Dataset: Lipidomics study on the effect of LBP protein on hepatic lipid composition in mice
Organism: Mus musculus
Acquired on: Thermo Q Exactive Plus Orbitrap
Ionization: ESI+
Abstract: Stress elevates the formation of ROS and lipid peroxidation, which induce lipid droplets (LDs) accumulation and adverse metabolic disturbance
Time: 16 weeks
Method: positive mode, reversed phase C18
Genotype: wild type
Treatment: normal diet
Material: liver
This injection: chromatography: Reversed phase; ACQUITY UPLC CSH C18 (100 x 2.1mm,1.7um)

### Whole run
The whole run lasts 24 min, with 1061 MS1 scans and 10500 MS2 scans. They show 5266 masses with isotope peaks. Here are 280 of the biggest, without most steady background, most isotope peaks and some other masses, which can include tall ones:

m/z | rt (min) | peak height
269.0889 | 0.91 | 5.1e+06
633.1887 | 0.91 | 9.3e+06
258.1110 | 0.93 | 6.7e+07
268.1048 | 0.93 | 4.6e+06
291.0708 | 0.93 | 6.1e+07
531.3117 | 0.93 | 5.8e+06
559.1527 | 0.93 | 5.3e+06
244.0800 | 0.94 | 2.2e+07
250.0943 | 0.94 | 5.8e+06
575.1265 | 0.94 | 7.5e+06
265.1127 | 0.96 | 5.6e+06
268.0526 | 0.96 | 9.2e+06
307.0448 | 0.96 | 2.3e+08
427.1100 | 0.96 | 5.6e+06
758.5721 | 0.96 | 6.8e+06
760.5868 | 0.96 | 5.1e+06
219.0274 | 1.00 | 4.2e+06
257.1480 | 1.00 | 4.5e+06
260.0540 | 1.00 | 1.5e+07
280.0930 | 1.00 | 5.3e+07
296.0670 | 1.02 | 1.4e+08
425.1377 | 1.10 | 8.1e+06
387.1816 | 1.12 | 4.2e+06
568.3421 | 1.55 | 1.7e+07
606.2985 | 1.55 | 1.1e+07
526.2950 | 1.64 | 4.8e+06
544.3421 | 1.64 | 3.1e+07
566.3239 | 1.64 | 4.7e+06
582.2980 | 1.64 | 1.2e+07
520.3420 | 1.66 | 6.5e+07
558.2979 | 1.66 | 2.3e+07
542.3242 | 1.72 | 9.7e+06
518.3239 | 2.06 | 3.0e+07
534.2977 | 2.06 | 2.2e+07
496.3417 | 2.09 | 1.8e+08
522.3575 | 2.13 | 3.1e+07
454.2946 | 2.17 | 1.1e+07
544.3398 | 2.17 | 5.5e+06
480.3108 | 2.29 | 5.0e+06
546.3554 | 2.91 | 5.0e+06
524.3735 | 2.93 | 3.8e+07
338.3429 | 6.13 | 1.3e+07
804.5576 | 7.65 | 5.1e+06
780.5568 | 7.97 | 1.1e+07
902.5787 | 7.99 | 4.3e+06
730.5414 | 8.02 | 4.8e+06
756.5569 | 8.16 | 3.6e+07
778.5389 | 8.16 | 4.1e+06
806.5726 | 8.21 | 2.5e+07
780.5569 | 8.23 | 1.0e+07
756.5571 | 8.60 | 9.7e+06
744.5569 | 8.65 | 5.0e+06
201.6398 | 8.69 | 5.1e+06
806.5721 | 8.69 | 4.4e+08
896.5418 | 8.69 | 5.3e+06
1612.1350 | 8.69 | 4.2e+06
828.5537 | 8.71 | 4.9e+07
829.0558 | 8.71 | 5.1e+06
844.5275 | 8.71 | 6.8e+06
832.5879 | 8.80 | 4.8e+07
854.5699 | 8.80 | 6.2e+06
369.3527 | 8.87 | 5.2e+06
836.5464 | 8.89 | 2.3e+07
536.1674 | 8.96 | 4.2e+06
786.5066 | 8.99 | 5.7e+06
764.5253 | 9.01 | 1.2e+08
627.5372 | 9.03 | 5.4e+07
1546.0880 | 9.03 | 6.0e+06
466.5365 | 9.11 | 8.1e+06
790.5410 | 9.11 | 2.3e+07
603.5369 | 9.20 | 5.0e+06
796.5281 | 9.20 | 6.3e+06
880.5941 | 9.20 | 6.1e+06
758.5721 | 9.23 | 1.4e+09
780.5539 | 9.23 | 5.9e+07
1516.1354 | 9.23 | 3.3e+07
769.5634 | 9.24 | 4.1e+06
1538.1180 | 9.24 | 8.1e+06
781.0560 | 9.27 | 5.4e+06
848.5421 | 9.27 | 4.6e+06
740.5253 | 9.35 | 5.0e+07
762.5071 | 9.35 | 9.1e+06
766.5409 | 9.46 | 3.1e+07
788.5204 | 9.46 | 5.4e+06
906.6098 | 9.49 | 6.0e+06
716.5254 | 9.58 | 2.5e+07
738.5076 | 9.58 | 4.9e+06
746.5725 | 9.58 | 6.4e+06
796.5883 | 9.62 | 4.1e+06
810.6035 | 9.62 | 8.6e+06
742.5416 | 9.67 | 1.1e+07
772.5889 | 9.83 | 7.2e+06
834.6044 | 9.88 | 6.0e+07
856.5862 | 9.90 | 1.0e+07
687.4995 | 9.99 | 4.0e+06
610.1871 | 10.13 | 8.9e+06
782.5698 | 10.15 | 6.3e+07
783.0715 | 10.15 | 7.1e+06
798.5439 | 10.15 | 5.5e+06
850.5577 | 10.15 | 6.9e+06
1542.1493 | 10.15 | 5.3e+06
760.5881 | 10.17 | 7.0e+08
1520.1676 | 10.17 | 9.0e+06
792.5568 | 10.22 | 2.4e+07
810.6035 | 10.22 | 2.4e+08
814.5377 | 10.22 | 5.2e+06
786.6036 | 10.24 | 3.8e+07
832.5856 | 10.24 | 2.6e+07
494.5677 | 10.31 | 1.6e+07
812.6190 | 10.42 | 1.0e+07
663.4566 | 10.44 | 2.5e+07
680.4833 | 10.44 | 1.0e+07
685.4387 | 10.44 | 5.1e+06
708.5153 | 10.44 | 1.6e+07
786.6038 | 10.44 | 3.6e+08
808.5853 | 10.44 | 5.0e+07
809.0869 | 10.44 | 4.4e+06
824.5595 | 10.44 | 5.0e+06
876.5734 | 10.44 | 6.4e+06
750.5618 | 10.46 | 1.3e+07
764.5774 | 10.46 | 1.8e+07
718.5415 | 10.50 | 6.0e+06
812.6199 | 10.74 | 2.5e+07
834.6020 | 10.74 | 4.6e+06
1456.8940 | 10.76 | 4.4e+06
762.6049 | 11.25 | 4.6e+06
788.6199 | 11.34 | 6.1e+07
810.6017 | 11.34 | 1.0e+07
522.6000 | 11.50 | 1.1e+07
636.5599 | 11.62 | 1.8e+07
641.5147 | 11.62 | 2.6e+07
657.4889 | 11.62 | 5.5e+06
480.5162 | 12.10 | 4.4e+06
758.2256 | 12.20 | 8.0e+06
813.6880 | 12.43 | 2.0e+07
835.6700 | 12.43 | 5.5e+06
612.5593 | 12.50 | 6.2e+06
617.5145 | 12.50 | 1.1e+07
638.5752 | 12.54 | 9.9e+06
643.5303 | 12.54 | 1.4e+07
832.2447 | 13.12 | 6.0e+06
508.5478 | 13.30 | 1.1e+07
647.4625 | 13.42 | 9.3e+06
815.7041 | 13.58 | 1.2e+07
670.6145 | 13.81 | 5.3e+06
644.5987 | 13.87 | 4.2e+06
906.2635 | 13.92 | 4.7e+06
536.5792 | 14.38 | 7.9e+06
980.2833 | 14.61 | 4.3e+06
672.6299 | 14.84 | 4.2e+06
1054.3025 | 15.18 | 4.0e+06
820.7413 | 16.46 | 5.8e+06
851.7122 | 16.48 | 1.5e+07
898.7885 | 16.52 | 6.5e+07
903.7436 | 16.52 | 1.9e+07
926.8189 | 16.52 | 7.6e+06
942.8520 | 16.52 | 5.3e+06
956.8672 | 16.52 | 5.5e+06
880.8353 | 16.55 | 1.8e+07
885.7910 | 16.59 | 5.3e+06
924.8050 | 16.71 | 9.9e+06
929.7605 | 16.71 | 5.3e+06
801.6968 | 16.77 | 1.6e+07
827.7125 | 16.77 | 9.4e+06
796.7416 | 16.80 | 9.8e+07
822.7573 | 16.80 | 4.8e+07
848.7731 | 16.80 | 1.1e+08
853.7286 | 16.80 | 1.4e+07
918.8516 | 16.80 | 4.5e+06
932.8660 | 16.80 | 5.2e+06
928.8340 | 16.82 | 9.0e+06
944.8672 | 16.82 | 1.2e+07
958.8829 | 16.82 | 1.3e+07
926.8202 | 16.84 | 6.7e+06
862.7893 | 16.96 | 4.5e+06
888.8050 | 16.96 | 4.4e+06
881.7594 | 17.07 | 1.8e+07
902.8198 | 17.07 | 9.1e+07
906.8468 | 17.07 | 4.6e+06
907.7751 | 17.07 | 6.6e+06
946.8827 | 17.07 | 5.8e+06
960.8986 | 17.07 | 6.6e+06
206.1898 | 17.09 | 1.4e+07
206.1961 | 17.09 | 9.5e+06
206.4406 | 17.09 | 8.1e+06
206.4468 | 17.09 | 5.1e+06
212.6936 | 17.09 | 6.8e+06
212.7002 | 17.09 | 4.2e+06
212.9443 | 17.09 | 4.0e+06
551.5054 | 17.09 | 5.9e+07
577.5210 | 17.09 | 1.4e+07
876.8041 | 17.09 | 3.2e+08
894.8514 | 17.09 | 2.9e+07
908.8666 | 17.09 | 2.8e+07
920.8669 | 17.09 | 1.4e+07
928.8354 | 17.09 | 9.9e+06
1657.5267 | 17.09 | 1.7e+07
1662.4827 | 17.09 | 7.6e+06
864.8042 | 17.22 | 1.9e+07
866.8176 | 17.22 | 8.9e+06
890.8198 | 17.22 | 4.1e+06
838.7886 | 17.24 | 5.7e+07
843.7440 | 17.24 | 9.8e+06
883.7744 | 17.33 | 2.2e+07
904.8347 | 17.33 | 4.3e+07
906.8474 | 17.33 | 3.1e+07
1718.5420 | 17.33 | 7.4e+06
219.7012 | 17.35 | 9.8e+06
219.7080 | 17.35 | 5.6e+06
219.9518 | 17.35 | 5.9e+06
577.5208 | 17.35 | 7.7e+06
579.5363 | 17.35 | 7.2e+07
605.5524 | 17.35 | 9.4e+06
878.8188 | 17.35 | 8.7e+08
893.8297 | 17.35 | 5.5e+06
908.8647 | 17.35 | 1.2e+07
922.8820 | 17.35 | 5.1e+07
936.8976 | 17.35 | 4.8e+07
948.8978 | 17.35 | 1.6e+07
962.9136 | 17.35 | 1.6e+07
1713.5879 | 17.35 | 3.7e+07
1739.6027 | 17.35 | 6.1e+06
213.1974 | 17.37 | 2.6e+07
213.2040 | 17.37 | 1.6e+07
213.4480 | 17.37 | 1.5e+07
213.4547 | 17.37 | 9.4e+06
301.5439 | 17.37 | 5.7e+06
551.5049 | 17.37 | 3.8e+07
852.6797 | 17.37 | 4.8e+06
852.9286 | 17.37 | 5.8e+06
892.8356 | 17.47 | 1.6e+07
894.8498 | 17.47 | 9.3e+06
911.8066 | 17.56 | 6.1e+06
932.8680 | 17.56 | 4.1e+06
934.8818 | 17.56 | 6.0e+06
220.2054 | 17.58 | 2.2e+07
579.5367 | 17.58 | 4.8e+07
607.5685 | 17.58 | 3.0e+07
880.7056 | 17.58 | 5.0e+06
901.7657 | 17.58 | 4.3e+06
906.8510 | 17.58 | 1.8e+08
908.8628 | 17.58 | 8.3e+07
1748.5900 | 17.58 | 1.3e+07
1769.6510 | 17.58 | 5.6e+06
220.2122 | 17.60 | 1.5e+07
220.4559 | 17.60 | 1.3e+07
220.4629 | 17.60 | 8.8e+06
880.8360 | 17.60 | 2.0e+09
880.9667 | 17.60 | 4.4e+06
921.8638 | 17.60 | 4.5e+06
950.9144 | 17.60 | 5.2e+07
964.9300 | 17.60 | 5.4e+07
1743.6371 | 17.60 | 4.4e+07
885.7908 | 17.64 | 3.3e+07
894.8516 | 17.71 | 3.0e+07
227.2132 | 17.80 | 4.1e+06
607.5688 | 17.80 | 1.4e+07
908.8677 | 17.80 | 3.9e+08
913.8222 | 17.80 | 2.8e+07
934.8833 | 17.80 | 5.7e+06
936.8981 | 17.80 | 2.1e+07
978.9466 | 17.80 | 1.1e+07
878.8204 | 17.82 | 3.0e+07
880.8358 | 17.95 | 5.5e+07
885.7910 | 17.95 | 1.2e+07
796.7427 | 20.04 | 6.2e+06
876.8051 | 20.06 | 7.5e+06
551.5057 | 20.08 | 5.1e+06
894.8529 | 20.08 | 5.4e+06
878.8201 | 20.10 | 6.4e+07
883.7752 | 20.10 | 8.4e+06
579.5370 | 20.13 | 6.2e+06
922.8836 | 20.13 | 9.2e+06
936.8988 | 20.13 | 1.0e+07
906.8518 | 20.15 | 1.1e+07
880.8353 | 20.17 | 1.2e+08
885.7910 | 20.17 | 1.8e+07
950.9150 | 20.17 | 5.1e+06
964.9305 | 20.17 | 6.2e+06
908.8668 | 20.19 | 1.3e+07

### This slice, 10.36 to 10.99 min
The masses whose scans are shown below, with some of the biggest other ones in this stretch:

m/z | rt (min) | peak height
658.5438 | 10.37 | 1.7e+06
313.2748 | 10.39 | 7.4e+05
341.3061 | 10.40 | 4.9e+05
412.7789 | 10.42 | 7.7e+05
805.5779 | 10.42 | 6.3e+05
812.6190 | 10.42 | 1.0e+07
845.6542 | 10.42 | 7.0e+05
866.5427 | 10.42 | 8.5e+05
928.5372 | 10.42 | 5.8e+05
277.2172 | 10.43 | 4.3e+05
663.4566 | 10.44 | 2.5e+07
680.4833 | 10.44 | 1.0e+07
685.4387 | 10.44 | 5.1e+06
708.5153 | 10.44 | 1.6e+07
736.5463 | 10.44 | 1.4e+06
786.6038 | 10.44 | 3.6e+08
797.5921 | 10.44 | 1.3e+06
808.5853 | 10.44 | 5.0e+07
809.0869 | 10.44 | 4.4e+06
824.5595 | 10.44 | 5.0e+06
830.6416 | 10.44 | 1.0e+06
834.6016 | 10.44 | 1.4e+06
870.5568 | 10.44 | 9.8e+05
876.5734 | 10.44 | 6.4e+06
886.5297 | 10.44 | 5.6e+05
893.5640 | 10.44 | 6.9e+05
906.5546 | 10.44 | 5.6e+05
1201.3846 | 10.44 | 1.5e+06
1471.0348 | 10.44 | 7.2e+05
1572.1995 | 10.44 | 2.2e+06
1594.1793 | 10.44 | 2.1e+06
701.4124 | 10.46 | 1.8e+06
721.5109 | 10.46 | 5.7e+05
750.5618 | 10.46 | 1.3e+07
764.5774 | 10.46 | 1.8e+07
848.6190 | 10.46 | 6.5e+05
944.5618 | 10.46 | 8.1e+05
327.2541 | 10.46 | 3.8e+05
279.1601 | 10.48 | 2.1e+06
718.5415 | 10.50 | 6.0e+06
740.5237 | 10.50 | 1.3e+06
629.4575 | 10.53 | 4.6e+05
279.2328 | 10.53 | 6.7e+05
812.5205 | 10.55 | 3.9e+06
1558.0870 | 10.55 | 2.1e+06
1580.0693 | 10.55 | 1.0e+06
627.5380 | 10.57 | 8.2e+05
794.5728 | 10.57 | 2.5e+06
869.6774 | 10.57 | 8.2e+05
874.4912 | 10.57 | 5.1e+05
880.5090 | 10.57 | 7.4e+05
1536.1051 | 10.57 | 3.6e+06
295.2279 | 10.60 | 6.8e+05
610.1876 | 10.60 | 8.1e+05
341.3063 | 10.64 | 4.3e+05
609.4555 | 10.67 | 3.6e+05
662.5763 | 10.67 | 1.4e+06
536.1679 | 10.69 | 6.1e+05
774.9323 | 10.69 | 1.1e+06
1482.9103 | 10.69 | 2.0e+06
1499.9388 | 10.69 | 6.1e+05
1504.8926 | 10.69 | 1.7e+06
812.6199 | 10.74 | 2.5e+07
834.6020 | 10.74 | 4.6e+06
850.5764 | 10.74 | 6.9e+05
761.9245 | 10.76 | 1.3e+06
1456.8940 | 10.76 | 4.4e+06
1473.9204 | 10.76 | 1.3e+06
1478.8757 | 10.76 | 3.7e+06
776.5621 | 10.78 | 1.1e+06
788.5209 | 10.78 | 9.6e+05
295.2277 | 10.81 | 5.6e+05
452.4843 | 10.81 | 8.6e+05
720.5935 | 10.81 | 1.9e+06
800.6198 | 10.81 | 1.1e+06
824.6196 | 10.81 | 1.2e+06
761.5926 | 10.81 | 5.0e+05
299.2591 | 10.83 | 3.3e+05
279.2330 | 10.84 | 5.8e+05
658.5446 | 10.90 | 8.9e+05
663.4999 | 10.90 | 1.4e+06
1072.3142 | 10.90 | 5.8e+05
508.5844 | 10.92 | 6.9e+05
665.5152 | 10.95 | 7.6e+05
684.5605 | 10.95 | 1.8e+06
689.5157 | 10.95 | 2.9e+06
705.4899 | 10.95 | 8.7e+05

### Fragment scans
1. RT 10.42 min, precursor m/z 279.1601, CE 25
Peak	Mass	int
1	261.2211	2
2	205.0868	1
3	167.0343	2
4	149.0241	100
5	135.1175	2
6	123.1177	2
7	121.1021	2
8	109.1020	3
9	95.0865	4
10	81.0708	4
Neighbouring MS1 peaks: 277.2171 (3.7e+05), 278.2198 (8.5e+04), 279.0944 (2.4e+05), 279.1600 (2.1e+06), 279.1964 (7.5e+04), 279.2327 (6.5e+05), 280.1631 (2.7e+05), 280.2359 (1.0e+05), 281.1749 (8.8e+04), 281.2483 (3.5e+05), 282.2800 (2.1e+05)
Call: Likely formula C16H22O4 ([M+H]+, ion C16H23O4+). Likely class: Benzene and substituted derivatives.
Fragment ions: m/z 149.0241 C8H5O3+

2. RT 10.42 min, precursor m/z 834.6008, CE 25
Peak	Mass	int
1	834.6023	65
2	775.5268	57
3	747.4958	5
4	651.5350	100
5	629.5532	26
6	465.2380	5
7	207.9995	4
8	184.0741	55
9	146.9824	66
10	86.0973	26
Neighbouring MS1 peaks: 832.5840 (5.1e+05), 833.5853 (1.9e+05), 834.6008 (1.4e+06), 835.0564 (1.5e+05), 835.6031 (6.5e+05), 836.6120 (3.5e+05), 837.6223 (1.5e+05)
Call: Likely formula C46H86NO8P ([M+Na]+, ion C46H86NNaO8P+). Likely class: Glycerophospholipids.
Fragment ions: m/z 834.6023 C46H86NNaO8P+ (precursor); m/z 651.5350 C41H72NaO4+; m/z 207.9995 C3H8NNaO6P+; m/z 146.9824 C2H5NaO4P+; m/z 86.0973 C5H12N+

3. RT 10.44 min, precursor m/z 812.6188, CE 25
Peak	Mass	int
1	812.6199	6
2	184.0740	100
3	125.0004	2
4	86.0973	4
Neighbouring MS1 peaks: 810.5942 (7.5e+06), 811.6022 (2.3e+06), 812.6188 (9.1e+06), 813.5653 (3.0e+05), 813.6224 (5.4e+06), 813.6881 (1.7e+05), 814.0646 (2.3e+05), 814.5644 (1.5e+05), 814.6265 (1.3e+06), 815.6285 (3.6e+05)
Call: Elutes with scan 2, and together they fit one molecule, C46H86NO8P, as [M+Na]+ there and [M+H]+ here. [M+H]+ of PC 38:3, C46H86NO8P.
Fragment ions: m/z 812.6199 C46H87NO8P+ (precursor); m/z 184.0740 C5H15NO4P+; m/z 86.0973 C5H12N+

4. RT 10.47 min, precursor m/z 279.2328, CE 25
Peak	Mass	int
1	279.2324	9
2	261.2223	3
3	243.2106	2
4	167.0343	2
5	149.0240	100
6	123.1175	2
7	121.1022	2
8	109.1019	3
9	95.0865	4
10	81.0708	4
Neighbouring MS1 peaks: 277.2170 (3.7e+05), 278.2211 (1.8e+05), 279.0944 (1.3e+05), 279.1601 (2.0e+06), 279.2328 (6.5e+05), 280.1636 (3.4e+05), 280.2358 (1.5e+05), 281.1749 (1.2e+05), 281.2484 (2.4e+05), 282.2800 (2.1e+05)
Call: The ion is C18H31O2+. Much of the strong signal is not assigned to this ion. The spectrum may be mixed.

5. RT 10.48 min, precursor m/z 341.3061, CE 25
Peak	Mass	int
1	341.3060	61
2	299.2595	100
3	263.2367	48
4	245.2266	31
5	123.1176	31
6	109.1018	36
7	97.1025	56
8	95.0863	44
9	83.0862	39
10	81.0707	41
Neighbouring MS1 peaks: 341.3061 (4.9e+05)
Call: Likely formula C21H40O3 ([M+H]+, ion C21H41O3+).
Fragment ions: m/z 341.3060 C21H41O3+ (precursor); m/z 299.2595 C18H35O3+ (loss of C3H6); m/z 123.1176 C9H15+; m/z 109.1018 C8H13+; m/z 97.1025 C7H13+; m/z 95.0863 C7H11+; m/z 83.0862 C6H11+; m/z 81.0707 C6H9+

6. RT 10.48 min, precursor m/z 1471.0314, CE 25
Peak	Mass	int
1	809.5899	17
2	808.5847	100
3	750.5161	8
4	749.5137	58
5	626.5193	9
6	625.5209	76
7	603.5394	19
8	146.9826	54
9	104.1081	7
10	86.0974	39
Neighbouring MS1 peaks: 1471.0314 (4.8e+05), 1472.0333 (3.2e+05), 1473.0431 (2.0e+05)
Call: Fragments with one fitting formula: 104.1081 C5H14NO+, 86.0974 C5H12N+.

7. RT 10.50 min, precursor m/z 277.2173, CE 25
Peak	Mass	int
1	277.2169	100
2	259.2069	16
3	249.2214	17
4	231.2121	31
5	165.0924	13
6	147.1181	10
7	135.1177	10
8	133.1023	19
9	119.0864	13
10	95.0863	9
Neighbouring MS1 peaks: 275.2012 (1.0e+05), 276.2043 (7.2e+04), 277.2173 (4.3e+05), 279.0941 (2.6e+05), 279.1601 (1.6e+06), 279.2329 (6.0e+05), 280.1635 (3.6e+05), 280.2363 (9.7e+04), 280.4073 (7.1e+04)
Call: Precursor loses H2O to 259.2069, CH2O2 to 231.2121. Fragments with one fitting formula: 147.1181 C11H15+, 135.1177 C10H15+, 133.1023 C10H13+, 119.0864 C9H11+, 95.0863 C7H11+.

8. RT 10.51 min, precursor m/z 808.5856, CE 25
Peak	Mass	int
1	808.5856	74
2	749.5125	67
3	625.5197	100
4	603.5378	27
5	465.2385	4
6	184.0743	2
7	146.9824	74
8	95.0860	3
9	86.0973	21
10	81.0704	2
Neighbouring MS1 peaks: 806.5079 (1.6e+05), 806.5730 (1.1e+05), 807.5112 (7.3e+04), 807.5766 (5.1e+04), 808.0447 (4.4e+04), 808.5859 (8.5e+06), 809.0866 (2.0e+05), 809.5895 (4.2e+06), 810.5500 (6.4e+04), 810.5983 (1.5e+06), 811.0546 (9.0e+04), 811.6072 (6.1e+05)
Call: Best ion formula, uncertain: C44H84NNaO8P+.
Fragment ions: m/z 808.5856 C44H84NNaO8P+ (precursor); m/z 749.5125 C41H75NaO8P+ (loss of C3H9N); m/z 146.9824 C2H5NaO4P+; m/z 86.0973 C5H12N+

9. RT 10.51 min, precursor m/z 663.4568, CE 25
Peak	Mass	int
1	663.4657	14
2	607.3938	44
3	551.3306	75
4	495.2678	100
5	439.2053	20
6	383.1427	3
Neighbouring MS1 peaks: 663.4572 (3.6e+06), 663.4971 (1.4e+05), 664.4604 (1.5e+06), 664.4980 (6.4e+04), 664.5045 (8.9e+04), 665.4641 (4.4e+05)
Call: The ion is C42H64O4P+.

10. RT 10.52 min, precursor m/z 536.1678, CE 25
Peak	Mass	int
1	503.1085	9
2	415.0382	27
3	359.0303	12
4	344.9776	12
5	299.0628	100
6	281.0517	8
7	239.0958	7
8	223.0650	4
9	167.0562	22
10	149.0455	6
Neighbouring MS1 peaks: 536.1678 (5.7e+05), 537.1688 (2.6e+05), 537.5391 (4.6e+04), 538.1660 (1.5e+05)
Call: Likely siloxane background ion.

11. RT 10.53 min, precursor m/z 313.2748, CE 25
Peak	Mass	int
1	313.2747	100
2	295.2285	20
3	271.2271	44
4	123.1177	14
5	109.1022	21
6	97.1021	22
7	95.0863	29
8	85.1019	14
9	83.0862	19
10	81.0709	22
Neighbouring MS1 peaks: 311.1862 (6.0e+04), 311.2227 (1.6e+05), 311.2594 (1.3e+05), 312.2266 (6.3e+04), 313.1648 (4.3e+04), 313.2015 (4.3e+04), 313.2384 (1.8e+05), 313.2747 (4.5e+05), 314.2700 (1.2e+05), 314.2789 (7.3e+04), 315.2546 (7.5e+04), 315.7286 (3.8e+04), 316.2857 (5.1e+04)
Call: The ion is C19H37O3+.
Fragment ions: m/z 313.2747 C19H37O3+ (precursor); m/z 123.1177 C9H15+; m/z 109.1022 C8H13+; m/z 97.1021 C7H13+; m/z 95.0863 C7H11+; m/z 85.1019 C6H13+; m/z 83.0862 C6H11+; m/z 81.0709 C6H9+

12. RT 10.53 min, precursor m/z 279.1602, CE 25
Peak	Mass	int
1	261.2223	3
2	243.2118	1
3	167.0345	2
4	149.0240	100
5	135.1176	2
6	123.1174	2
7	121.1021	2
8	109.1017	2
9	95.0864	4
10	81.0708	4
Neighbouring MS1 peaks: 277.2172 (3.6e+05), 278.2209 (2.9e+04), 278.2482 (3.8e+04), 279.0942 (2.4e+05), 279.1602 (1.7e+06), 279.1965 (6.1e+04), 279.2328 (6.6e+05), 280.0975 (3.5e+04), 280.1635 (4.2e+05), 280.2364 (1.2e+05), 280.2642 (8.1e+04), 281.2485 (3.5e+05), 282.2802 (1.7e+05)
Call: Likely formula C16H22O4 ([M+H]+, ion C16H23O4+). Likely class: Benzene and substituted derivatives.
Fragment ions: m/z 149.0240 C8H5O3+

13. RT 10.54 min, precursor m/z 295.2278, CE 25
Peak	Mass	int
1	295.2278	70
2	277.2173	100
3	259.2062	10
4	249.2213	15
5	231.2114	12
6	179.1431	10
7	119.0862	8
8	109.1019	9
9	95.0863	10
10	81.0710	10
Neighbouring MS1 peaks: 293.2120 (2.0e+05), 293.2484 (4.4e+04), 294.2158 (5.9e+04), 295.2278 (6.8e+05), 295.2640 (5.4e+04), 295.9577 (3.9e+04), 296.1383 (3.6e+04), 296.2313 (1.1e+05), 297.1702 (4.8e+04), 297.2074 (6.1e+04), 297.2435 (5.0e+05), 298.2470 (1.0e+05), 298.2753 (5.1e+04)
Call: Likely formula C18H30O3 ([M+H]+, ion C18H31O3+).

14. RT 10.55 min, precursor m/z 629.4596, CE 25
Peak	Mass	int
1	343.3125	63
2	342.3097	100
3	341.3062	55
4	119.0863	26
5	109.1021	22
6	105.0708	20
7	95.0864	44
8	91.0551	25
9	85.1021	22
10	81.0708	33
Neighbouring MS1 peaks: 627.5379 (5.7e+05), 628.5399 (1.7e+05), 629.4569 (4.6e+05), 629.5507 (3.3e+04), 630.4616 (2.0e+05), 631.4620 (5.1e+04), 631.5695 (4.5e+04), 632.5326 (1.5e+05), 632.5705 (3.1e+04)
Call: Fragments with one fitting formula: 119.0863 C9H11+, 109.1021 C8H13+, 105.0708 C8H9+, 95.0864 C7H11+, 91.0551 C7H7+, 85.1021 C6H13+, 81.0708 C6H9+.

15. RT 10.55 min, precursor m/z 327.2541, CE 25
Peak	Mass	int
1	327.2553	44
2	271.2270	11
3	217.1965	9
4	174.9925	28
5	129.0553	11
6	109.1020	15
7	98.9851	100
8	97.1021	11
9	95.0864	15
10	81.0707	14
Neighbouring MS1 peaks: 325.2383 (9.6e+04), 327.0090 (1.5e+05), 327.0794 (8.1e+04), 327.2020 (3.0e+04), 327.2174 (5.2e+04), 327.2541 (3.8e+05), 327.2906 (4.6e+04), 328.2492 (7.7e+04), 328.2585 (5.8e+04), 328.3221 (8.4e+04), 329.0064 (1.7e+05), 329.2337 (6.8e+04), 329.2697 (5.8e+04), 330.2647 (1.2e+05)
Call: The ion is C19H35O4+. A better scan would help confirm this.

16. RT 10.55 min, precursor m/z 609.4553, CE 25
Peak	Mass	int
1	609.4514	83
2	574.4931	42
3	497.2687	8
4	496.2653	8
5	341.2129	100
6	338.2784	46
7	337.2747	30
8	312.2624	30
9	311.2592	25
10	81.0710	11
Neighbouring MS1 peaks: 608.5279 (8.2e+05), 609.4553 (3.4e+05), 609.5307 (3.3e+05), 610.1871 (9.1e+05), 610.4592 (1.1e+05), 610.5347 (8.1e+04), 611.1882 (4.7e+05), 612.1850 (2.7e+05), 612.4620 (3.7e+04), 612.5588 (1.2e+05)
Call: Fragments with one fitting formula: 81.0710 C6H9+.

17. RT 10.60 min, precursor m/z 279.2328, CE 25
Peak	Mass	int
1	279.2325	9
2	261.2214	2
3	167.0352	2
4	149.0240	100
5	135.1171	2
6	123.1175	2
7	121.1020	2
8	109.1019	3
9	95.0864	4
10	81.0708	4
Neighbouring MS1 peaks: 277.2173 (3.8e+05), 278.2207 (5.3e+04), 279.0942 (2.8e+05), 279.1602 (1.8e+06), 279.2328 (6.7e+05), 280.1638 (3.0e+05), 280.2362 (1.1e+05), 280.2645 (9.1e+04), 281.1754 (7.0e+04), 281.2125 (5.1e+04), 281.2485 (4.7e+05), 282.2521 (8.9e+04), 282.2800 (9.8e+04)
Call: The ion is C18H31O2+. Much of the strong signal is not assigned to this ion. The spectrum may be mixed.

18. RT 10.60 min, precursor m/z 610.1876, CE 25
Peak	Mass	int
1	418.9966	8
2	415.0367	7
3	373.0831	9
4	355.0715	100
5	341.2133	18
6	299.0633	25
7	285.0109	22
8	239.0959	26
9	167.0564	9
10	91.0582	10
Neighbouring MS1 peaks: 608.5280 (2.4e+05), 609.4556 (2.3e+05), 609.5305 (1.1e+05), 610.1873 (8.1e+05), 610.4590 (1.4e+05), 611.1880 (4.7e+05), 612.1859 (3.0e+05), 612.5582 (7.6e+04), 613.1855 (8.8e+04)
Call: Likely siloxane background ion.

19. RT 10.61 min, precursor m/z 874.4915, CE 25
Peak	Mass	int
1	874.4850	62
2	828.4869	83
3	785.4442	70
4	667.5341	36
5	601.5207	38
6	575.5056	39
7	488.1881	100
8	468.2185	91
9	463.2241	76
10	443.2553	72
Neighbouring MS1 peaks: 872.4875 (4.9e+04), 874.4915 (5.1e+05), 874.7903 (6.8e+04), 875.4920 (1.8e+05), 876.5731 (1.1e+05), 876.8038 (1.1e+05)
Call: Precursor loses CH2O2 to 828.4869.

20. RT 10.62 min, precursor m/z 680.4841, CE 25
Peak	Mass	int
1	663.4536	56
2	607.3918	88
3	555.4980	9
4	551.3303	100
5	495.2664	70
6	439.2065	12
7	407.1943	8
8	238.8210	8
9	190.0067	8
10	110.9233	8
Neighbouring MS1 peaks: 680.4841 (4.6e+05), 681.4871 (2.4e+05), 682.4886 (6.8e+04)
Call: Comes out with scan 9, and together they fit one molecule, C42H63O4P, as [M+H]+ there and [M+NH4]+ here. So this ion is probably C42H67NO4P+.

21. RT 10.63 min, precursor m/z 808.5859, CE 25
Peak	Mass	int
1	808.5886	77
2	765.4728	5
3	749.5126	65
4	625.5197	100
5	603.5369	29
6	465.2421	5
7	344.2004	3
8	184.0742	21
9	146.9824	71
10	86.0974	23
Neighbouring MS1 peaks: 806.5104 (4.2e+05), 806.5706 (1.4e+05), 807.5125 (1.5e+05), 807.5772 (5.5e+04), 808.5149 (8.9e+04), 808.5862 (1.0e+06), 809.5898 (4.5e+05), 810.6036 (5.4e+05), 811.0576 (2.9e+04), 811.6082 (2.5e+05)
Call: Likely formula C44H84NO8P ([M+Na]+, ion C44H84NNaO8P+). Likely class: Glycerophospholipids.
Fragment ions: m/z 808.5886 C44H84NNaO8P+ (precursor); m/z 749.5126 C41H75NaO8P+ (loss of C3H9N); m/z 603.5369 C37H72NaO4+; m/z 465.2421 C23H39NaO6P+; m/z 146.9824 C2H5NaO4P+; m/z 86.0974 C5H12N+

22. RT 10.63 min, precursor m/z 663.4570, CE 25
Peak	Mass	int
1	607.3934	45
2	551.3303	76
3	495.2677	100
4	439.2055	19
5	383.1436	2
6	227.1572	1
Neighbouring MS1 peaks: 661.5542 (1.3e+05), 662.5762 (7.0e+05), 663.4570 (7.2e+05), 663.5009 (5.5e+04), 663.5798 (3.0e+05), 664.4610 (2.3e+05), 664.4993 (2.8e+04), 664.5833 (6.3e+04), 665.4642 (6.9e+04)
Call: The ion is C42H64O4P+.

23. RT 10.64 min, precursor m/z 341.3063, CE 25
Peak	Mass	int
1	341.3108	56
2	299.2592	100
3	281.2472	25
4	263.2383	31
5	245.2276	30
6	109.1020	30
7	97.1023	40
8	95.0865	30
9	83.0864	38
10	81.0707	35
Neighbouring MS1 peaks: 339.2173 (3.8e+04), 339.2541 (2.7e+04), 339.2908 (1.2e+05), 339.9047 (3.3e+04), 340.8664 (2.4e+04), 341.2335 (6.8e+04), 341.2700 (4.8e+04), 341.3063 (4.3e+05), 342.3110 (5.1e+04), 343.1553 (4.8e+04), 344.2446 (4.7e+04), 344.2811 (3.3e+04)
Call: Fragments with one fitting formula: 109.1020 C8H13+, 97.1023 C7H13+, 95.0865 C7H11+, 83.0864 C6H11+, 81.0707 C6H9+.

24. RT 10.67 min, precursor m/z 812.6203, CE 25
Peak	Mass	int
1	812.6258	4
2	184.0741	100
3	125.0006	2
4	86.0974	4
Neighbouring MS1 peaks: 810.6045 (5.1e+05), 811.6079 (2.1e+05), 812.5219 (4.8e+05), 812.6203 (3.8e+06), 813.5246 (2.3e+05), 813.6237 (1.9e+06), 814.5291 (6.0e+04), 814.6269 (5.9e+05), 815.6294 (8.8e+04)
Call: [M+H]+ of PC 38:3, C46H86NO8P.
Fragment ions: m/z 812.6258 C46H87NO8P+ (precursor); m/z 184.0741 C5H15NO4P+; m/z 86.0974 C5H12N+

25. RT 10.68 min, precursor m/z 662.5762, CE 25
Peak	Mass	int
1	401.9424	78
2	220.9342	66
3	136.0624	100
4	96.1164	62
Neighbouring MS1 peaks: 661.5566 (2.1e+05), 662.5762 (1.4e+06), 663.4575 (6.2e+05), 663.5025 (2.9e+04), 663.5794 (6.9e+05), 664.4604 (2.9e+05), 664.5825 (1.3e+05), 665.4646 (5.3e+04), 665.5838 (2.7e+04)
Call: The ion is C41H76NO5+. A better scan would help confirm this. Much of the strong signal is not assigned to this ion.

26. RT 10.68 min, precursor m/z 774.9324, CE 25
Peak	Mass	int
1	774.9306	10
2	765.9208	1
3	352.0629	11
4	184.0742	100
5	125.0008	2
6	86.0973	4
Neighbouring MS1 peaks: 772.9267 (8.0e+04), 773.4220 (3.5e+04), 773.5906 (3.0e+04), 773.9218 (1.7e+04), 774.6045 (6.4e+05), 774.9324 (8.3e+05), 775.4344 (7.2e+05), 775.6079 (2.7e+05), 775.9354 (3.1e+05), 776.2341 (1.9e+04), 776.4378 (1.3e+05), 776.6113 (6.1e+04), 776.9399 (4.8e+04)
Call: Likely multiply charged ion. Another ion of the same compound would help confirm this.

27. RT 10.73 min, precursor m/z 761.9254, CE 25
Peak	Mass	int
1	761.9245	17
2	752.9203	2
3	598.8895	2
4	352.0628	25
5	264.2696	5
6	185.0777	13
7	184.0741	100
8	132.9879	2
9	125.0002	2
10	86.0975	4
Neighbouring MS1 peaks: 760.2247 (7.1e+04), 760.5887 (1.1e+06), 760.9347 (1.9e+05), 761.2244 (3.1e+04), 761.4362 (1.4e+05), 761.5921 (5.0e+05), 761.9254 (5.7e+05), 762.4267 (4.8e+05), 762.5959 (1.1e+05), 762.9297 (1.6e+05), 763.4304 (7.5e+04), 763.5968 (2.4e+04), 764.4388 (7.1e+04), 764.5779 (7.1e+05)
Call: Likely multiply charged ion. Another ion of the same compound would help confirm this. The spectrum may be mixed.

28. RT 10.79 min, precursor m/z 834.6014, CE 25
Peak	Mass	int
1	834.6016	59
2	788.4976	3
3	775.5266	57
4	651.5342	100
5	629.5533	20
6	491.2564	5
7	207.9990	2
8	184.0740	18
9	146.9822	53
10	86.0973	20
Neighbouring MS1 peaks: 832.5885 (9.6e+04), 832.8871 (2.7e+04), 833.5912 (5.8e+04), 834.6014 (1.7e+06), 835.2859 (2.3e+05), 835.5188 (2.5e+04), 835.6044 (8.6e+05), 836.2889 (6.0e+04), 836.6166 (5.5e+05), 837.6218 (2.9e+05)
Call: Elutes with scan 24, and together they fit one molecule, C46H86NO8P, as [M+H]+ there and [M+Na]+ here. The ion is then C46H86NNaO8P+.
Fragment ions: m/z 834.6016 C46H86NNaO8P+ (precursor); m/z 491.2564 C25H41NaO6P+; m/z 146.9822 C2H5NaO4P+; m/z 86.0973 C5H12N+

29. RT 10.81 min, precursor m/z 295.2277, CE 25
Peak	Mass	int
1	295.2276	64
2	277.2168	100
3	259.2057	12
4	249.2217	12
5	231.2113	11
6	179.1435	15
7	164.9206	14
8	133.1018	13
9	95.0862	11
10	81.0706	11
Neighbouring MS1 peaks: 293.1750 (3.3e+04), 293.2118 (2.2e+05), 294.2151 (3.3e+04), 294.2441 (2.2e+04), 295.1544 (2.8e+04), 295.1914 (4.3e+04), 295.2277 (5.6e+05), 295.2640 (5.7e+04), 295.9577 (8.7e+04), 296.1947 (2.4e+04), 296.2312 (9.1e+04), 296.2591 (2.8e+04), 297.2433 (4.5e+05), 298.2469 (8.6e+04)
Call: The ion is C18H31O3+.

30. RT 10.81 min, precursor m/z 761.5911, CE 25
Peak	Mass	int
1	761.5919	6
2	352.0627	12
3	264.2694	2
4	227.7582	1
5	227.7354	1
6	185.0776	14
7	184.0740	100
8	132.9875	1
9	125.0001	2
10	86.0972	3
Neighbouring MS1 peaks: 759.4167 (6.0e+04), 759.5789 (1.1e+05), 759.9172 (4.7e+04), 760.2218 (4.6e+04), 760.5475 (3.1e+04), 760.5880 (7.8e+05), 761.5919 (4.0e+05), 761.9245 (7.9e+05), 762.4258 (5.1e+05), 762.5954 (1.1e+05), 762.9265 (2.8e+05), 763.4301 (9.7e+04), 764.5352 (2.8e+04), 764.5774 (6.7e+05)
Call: Likely the lipid PC 34:1 (C42H82NO8P, [M+H]+). What was isolated is the M+1 isotope of that ion. The spectrum may be mixed.

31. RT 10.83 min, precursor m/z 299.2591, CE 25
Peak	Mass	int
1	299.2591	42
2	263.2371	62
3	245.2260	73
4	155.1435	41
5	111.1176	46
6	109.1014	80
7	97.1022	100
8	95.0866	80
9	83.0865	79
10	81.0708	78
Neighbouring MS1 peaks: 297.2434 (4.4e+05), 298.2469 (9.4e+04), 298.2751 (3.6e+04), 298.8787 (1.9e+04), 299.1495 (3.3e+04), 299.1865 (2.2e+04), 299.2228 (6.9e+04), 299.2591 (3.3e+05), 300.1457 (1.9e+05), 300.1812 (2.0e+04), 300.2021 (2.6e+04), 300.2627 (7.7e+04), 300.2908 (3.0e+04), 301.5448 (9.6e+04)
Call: Likely formula C18H34O3 ([M+H]+, ion C18H35O3+).
Fragment ions: m/z 299.2591 C18H35O3+ (precursor); m/z 155.1435 C10H19O+; m/z 111.1176 C8H15+; m/z 109.1014 C8H13+; m/z 97.1022 C7H13+; m/z 95.0866 C7H11+; m/z 83.0865 C6H11+; m/z 81.0708 C6H9+
Possible structures for C18H34O3 [M+H]+ (probability): 11% FA 18:1+1O, CCCCCCCCC1OC1CCCCCCCC(=O)O; 5% 10-Oxooctadecanoic acid, CCCCCCCCC(=O)CCCCCCCCC(=O)O; 4% 12-Oxooctadecanoic acid, CCCCCCC(=O)CCCCCCCCCCC(=O)O; 80% none of these

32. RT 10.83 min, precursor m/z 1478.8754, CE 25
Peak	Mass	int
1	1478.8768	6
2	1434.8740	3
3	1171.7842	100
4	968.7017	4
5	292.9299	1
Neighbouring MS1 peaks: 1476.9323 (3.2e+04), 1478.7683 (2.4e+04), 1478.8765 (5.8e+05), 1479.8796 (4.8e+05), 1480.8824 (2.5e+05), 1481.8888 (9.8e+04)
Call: Likely formula C71H129N3O27 ([M+Na]+, ion C71H129N3NaO27+). Another ion of the same compound would help confirm this.

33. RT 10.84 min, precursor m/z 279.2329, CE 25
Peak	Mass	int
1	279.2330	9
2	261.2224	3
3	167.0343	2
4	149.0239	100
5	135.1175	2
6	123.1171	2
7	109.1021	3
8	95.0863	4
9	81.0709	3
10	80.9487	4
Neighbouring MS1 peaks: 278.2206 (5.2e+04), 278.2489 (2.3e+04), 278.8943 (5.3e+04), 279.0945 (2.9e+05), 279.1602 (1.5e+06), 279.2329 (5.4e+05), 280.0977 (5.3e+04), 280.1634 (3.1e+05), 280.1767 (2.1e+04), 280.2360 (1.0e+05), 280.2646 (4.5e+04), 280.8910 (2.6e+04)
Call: The ion is C18H31O2+. Much of the strong signal is not assigned to this ion. The spectrum may be mixed.

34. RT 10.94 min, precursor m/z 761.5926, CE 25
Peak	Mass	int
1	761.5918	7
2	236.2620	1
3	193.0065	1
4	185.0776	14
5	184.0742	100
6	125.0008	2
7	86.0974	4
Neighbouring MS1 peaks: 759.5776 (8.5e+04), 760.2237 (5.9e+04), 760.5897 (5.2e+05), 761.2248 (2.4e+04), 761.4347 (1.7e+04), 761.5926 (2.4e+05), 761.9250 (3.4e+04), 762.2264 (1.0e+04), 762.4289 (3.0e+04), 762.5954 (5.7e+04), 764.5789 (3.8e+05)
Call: Likely the lipid PC 34:1 (C42H82NO8P, [M+H]+). What was isolated is the M+1 isotope of that ion.

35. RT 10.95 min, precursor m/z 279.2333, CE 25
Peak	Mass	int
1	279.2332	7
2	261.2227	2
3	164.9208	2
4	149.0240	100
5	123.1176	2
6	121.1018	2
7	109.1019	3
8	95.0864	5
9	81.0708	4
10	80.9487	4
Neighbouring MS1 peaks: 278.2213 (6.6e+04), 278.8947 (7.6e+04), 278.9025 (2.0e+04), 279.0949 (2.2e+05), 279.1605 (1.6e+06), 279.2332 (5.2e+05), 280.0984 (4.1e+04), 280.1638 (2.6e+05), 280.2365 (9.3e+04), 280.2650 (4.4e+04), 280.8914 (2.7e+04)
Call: The ion is C18H31O2+. A better scan would help confirm this. Much of the strong signal is not assigned to this ion. The spectrum may be mixed.

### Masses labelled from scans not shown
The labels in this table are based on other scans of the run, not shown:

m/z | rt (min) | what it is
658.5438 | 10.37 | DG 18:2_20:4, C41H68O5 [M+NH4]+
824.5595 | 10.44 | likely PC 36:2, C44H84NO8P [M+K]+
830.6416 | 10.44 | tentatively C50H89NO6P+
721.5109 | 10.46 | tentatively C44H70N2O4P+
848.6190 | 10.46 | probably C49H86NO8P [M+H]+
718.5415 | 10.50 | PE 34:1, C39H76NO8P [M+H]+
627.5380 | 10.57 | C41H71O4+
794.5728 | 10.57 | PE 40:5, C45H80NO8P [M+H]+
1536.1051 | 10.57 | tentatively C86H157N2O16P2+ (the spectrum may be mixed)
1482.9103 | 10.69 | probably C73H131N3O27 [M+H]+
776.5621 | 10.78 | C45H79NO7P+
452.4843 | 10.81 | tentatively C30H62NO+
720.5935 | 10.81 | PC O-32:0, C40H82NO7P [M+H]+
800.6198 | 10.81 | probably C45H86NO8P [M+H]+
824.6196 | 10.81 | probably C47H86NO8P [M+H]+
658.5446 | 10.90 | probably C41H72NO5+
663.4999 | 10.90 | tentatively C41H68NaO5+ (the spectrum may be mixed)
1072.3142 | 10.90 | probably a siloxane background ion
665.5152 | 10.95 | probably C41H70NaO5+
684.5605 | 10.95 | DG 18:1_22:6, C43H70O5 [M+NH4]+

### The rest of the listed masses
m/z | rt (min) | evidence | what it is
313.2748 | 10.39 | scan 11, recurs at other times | C19H37O3+ (perhaps background, or a peak's tail)
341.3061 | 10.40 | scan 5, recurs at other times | probably C21H40O3 [M+H]+ (perhaps background, or a peak's tail)
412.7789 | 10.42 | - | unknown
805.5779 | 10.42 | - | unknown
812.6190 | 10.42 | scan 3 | PC 38:3, C46H86NO8P [M+H]+
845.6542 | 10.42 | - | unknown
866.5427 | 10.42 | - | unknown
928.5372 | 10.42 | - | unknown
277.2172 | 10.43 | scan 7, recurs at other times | unknown (perhaps background, or a peak's tail)
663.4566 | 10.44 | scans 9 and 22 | probably C42H64O4P+, which with 685.4387, 680.4833 and 701.4124 fits [M+H]+ of C42H63O4P
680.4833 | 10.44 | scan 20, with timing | probably [M+NH4]+ of the molecule that gives 663.4566 (C42H63O4P)
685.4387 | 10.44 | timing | probably [M+Na]+ of the molecule that gives 663.4566 (C42H63O4P)
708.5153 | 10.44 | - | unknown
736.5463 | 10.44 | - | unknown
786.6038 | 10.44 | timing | probably [M+H]+ of the molecule that gives 824.5595 (likely PC 36:2)
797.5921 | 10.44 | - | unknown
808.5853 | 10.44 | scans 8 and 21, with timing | probably [M+Na]+ of the molecule that gives 824.5595 (likely PC 36:2)
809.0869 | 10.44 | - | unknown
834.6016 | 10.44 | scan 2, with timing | probably [M+Na]+ of the molecule that gives 812.6190 (PC 38:3)
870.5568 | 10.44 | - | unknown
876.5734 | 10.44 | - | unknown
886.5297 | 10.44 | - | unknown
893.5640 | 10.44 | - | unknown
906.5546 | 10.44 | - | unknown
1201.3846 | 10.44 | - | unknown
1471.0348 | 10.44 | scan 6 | unknown
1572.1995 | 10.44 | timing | probably [2M+H]+ of the molecule that gives 824.5595 (likely PC 36:2)
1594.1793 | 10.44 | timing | probably [2M+Na]+ of the molecule that gives 824.5595 (likely PC 36:2)
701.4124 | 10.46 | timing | probably [M+K]+ of the molecule that gives 663.4566 (C42H63O4P)
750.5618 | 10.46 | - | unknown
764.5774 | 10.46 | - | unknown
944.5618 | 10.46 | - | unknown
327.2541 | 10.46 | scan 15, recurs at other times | probably C19H35O4+ (perhaps background, or a peak's tail)
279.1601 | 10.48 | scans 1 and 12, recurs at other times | probably C16H22O4 [M+H]+ (perhaps background, or a peak's tail)
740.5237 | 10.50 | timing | probably [M+Na]+ of the molecule that gives 718.5415 (PE 34:1)
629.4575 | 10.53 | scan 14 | unknown
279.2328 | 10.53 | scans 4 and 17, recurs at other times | probably C18H31O2+ (the spectrum may be mixed) (perhaps background, or a peak's tail)
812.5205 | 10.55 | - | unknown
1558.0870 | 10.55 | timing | probably [M+Na]+ of the molecule that gives 1536.1051 (tentatively C86H156N2O16P2)
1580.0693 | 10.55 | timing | probably [M+2Na-H]+ of the molecule that gives 1536.1051 (tentatively C86H156N2O16P2)
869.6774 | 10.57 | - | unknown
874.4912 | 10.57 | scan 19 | unknown
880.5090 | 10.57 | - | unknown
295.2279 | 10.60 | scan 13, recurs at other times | probably C18H30O3 [M+H]+ (perhaps background, or a peak's tail)
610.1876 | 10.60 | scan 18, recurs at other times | probably a siloxane background ion (perhaps background, or a peak's tail)
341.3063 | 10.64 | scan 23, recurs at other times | unknown (perhaps background, or a peak's tail)
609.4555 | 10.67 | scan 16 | unknown
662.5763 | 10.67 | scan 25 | probably C41H76NO5+ (the spectrum may be mixed)
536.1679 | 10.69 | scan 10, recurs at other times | probably a siloxane background ion (perhaps background, or a peak's tail)
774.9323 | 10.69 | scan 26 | probably a multiply charged ion
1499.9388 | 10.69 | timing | probably [M+NH4]+ of the molecule that gives 1482.9103 (C73H131N3O27)
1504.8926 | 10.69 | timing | probably [M+Na]+ of the molecule that gives 1482.9103 (C73H131N3O27)
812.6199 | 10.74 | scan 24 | PC 38:3, C46H86NO8P [M+H]+
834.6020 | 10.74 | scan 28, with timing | probably [M+Na]+ of the molecule that gives 812.6199 (PC 38:3)
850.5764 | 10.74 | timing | probably [M+K]+ of the molecule that gives 812.6199 (PC 38:3)
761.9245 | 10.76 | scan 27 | probably a multiply charged ion
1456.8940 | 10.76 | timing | probably [M+H]+ of the molecule that gives 1478.8757 (C71H129N3O27)
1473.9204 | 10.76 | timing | probably [M+NH4]+ of the molecule that gives 1478.8757 (C71H129N3O27)
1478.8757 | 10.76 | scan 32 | probably C71H129N3O27 [M+Na]+
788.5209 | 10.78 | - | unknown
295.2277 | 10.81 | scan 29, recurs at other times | probably C18H31O3+ (perhaps background, or a peak's tail)
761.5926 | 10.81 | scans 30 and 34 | perhaps an isotope peak of C42H83NO8P+
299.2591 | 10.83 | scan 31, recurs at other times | probably C18H34O3 [M+H]+ (perhaps background, or a peak's tail)
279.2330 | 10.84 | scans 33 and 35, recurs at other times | probably C18H31O2+ (the spectrum may be mixed) (perhaps background, or a peak's tail)
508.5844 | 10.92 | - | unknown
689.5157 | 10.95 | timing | probably [M+Na]+ of the molecule that gives 684.5605 (DG 18:1_22:6)
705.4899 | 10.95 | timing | probably [M+K]+ of the molecule that gives 684.5605 (DG 18:1_22:6)

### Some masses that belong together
- At 10.42 min, 2 masses probably come from one molecule, PC 38:3 (C46H86NO8P): 812.6190 [M+H]+ and 834.6016 [M+Na]+.
- At 10.44 min, 5 masses probably come from one molecule, likely PC 36:2 (C44H84NO8P): 824.5595 [M+K]+, 786.6038 [M+H]+, 808.5853 [M+Na]+, 1572.1995 [2M+H]+ and 1594.1793 [2M+Na]+.
- At 10.44 min, 4 masses probably come from one molecule, C42H63O4P: 663.4566 [M+H]+, 685.4387 [M+Na]+, 680.4833 [M+NH4]+ and 701.4124 [M+K]+.
- At 10.50 min, 2 masses probably come from one molecule, PE 34:1 (C39H76NO8P): 718.5415 [M+H]+ and 740.5237 [M+Na]+.
- At 10.57 min, 3 masses probably come from one molecule, C86H156N2O16P2: 1536.1051 [M+H]+, 1558.0870 [M+Na]+ and 1580.0693 [M+2Na-H]+.
- At 10.69 min, 3 masses probably come from one molecule, C73H131N3O27: 1482.9103 [M+H]+, 1504.8926 [M+Na]+ and 1499.9388 [M+NH4]+.
- At 10.74 min, 3 masses probably come from one molecule, PC 38:3 (C46H86NO8P): 812.6199 [M+H]+, 834.6020 [M+Na]+ and 850.5764 [M+K]+.
- At 10.76 min, 3 masses probably come from one molecule, C71H129N3O27: 1478.8757 [M+Na]+, 1456.8940 [M+H]+ and 1473.9204 [M+NH4]+.
- At 10.95 min, 3 masses probably come from one molecule, DG 18:1_22:6 (C43H70O5): 684.5605 [M+NH4]+, 689.5157 [M+Na]+ and 705.4899 [M+K]+.